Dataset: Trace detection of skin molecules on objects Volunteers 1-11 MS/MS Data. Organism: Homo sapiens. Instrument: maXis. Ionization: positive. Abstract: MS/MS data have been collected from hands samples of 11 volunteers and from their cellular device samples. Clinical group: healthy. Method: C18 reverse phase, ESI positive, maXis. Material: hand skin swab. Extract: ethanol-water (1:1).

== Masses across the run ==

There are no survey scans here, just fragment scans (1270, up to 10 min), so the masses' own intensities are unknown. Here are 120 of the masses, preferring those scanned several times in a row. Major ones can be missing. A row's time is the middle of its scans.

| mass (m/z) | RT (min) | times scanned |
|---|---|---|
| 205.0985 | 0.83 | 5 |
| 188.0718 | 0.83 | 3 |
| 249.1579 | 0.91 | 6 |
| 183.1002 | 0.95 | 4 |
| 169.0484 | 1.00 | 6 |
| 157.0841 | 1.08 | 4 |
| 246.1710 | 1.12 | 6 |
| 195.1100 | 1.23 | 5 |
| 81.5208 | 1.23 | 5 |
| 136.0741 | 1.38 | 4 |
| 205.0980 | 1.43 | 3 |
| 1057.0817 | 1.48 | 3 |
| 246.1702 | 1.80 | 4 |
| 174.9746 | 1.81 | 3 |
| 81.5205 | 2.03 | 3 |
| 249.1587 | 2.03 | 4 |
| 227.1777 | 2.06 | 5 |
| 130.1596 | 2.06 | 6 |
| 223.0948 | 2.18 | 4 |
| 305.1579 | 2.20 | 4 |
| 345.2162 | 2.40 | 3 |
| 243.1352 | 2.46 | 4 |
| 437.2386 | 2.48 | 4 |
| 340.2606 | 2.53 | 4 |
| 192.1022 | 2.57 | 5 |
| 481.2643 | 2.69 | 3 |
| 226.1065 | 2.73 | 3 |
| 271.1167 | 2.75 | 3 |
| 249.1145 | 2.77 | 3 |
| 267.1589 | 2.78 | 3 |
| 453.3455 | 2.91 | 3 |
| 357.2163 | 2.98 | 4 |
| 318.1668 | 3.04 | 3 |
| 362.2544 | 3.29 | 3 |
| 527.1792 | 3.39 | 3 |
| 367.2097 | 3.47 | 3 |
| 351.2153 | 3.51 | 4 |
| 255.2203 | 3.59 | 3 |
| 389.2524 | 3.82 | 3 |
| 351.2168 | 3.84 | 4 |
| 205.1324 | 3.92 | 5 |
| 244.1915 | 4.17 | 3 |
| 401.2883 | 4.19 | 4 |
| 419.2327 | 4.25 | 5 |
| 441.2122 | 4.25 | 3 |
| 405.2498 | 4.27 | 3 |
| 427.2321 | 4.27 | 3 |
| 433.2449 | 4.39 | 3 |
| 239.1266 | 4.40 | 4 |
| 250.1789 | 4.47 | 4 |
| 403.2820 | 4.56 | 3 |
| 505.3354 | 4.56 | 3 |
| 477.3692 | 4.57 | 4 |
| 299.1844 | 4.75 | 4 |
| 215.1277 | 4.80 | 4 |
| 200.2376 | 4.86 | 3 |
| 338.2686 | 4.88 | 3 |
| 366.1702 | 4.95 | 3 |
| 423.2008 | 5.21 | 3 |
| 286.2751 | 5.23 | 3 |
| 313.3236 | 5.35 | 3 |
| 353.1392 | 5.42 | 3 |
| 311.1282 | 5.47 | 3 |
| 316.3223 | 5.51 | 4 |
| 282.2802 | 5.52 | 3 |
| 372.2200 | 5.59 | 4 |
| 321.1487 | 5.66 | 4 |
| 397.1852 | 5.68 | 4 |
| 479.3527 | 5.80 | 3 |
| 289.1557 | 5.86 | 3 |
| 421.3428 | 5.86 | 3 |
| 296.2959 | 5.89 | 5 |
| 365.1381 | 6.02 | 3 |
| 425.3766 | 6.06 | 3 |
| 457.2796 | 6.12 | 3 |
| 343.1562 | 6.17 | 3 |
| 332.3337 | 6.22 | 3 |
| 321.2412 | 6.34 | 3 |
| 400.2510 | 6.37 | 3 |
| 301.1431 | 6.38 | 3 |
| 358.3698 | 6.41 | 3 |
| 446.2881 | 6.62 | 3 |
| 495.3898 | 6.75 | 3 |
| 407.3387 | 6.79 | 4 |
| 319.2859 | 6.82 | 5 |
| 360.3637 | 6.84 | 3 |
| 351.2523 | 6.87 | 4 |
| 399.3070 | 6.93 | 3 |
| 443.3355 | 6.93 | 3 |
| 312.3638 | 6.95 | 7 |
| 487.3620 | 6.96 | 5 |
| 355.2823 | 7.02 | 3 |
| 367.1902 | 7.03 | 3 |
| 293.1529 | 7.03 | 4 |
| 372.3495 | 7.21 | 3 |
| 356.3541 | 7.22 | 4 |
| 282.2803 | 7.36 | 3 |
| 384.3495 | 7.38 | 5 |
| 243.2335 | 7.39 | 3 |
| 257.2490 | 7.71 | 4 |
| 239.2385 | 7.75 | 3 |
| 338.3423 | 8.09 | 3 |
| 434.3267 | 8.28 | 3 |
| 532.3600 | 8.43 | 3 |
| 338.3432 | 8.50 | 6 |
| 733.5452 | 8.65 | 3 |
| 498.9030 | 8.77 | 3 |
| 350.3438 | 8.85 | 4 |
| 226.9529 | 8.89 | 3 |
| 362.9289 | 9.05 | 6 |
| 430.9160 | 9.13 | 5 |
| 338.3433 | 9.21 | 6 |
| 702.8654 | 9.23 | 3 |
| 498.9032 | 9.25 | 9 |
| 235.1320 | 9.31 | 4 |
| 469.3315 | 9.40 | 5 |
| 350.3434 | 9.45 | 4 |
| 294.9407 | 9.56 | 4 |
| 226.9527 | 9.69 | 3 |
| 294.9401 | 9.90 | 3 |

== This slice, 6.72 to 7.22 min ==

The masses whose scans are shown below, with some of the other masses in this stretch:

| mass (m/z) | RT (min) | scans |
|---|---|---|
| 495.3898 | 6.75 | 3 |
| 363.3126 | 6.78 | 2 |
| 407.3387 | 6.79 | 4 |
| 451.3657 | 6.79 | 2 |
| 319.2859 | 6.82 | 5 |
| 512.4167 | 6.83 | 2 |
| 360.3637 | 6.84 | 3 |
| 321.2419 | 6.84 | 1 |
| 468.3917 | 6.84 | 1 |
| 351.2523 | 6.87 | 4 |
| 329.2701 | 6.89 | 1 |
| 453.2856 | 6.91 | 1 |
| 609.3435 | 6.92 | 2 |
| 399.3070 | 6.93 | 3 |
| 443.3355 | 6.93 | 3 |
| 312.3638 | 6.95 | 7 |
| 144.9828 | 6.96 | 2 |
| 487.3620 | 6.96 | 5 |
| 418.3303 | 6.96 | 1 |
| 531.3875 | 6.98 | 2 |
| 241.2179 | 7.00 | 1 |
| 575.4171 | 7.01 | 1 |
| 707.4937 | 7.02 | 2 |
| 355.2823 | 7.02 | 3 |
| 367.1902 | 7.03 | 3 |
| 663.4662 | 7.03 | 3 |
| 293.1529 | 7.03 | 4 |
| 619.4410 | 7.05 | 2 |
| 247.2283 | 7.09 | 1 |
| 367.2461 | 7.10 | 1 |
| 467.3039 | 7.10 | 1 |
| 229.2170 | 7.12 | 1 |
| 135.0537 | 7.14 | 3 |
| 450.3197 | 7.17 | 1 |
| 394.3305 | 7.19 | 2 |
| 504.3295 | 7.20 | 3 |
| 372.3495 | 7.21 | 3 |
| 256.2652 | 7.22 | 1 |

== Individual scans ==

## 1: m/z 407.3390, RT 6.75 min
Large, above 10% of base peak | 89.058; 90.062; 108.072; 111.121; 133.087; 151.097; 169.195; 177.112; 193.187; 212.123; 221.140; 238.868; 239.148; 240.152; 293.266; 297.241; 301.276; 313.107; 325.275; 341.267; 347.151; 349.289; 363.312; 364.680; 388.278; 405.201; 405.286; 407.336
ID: Ion C22H47O6+, likely [M+H]+ of C22H46O6; structure open.

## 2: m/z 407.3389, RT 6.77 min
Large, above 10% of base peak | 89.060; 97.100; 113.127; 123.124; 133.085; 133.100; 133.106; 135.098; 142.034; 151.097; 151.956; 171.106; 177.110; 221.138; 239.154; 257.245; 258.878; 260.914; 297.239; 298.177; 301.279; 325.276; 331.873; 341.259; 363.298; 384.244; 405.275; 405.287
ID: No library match. No formula scored well. Fragments with one fitting formula: 89.060 C4H9O2+.

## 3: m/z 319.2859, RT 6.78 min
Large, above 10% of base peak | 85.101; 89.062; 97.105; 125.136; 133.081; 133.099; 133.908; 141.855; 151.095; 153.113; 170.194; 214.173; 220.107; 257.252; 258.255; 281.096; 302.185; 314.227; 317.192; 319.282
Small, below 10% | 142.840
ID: Best ion formula, uncertain: C18H39O4+. This scan alone may not settle the call. Much of the strong signal is not assigned to this ion.

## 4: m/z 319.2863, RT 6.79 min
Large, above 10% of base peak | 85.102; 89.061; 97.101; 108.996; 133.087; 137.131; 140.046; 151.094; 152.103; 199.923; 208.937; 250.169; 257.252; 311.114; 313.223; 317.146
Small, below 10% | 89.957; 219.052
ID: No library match. No formula scored well. Fragments with one fitting formula: 133.087 C6H13O3+, 97.101 C7H13+, 85.102 C6H13+.

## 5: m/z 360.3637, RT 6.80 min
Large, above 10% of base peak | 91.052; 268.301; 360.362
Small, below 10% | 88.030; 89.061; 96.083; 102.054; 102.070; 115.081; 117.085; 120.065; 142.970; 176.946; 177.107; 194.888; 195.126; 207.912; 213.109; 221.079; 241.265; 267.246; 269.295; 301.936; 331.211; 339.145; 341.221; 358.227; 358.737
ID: [M]+ of C25H46N; a weak lead is Cetalkonium, CCCCCCCCCCCCCCCC[N+](C)(C)Cc1ccccc1 or something close to it.

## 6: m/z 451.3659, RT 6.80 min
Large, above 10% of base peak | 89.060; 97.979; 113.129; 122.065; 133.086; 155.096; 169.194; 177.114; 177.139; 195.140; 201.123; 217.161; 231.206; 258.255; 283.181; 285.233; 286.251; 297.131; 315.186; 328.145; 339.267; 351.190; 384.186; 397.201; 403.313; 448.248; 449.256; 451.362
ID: Best ion formula, uncertain: C24H51O7+. Much of the strong signal is not assigned to this ion.

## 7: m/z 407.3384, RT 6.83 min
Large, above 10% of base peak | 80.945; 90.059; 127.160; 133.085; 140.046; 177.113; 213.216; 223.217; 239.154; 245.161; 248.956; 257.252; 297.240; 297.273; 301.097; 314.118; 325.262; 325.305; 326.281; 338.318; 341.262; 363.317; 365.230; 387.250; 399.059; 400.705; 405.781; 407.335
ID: Best ion formula, uncertain: C22H47O6+. This scan alone may not settle the call. Much of the strong signal is not assigned to this ion.

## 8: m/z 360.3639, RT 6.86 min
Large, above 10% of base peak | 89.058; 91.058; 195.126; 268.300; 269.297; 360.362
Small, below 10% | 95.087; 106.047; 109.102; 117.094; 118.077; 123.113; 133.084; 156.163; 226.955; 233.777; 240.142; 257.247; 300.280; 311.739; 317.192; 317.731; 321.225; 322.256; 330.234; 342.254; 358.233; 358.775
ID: Ion formula C25H46N+; adduct and structure open. This scan alone may not settle the call.

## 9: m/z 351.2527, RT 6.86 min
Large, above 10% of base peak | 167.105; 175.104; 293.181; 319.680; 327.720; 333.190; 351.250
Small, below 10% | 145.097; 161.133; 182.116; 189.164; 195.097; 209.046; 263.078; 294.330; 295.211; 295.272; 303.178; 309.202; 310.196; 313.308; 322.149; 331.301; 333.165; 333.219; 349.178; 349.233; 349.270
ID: Ion formula C19H36NaO4+; adduct and structure open. This ion alone may not settle the call.

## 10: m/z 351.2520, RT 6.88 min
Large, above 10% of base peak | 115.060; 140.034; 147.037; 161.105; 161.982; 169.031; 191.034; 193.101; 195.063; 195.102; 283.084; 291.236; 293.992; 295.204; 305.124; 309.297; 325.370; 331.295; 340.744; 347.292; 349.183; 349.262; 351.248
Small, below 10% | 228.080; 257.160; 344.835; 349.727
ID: Best ion formula, uncertain: C19H36NaO4+. This ion alone may not settle the call. Much of the strong signal is not assigned to this ion.

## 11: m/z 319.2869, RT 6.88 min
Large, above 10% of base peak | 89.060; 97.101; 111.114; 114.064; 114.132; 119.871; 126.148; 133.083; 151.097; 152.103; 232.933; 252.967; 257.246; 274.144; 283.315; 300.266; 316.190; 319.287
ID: Ion C18H39O4+, likely [M+H]+ of C18H38O4; structure open. Much of the strong signal is not assigned to this ion.

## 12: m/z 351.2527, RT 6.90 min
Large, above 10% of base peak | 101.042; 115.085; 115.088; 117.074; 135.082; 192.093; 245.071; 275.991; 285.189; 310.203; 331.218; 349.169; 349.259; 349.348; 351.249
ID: Ion formula C19H36NaO4+; adduct and structure open. This ion alone may not settle the call. Much of the strong signal is not assigned to this ion.

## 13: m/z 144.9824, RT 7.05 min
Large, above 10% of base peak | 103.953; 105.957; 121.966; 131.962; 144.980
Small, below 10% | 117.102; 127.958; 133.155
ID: Likely iron adduct ion: FeC3H7NO2+.

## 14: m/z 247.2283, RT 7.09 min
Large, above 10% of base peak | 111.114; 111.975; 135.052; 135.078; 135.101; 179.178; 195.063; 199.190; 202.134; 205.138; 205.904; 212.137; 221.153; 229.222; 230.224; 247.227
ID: Best ion formula, uncertain: C14H31O3+. This ion alone may not settle the call. Much of the strong signal is not assigned to this ion.

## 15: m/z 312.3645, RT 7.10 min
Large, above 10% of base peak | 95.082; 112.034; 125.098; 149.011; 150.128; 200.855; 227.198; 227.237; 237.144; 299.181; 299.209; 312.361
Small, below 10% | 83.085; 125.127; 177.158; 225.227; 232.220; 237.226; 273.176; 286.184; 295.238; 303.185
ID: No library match. No formula scored well. Fragments with one fitting formula: 83.085 C6H11+.

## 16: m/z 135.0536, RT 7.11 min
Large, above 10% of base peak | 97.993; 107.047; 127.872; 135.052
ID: Best ion formula, uncertain: C5H8N2NaO+. This ion alone may not settle the call.

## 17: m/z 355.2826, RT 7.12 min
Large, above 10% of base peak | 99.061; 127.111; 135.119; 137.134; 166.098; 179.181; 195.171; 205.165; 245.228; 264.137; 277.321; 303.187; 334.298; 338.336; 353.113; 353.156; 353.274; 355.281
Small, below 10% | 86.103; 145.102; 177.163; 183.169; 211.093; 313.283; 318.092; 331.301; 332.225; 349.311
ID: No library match. No formula scored well. Fragments with one fitting formula: 145.102 C11H13+.

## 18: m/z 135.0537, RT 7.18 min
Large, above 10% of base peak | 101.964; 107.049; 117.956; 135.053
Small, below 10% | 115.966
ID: Best ion formula, uncertain: C5H8N2NaO+. This ion alone may not settle the call.

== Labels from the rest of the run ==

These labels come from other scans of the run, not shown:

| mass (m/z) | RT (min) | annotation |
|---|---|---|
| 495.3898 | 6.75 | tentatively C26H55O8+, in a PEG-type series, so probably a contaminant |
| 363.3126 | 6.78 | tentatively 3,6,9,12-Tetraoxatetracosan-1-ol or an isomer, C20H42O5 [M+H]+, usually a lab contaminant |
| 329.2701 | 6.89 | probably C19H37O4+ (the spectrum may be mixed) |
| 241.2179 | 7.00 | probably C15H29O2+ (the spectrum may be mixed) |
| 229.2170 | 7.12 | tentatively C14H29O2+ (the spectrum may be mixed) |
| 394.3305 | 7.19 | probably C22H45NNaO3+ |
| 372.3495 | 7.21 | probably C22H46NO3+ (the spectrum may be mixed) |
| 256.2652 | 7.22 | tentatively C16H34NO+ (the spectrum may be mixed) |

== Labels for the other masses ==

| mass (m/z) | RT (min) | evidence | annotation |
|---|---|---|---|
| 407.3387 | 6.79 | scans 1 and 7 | probably C22H46O6 [M+H]+, in a PEG-type series, so probably a contaminant |
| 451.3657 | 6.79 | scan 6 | tentatively C24H51O7+ (the spectrum may be mixed), in a PEG-type series, so probably a contaminant |
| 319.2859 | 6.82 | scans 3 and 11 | probably C18H38O4 [M+H]+ (the spectrum may be mixed), in a PEG-type series, so probably a contaminant |
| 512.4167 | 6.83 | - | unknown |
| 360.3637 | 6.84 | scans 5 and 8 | tentatively Cetalkonium or an isomer, C25H46N [M]+, usually a lab contaminant |
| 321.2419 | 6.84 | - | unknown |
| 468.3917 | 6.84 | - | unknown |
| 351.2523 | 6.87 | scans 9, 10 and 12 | probably C19H36NaO4+ |
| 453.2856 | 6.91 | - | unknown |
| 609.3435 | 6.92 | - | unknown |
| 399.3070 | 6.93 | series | likely an ethoxylated polymer, one of a series 44.026 Da apart in neutral mass |
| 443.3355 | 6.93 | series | likely an ethoxylated polymer, one of a series 44.026 Da apart in neutral mass |
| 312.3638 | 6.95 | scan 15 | unknown |
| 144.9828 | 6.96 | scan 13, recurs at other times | probably an iron adduct ion (perhaps background, or a peak's tail) |
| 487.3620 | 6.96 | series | likely an ethoxylated polymer, one of a series 44.026 Da apart in neutral mass |
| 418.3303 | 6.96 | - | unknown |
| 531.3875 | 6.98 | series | likely an ethoxylated polymer, one of a series 44.026 Da apart in neutral mass |
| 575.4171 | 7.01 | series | likely an ethoxylated polymer, one of a series 44.026 Da apart in neutral mass |
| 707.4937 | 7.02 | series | likely an ethoxylated polymer, one of a series 44.026 Da apart in neutral mass |
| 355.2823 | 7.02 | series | likely an ethoxylated polymer, one of a series 44.026 Da apart in neutral mass |
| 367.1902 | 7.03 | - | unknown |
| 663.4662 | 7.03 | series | likely an ethoxylated polymer, one of a series 44.026 Da apart in neutral mass |
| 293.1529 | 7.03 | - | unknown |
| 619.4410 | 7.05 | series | likely an ethoxylated polymer, one of a series 44.026 Da apart in neutral mass |
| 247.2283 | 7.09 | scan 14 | tentatively C14H31O3+ (the spectrum may be mixed) |
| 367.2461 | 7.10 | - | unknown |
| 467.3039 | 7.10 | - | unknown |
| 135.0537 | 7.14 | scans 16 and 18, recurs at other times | tentatively C5H8N2NaO+ (perhaps background, or a peak's tail) |
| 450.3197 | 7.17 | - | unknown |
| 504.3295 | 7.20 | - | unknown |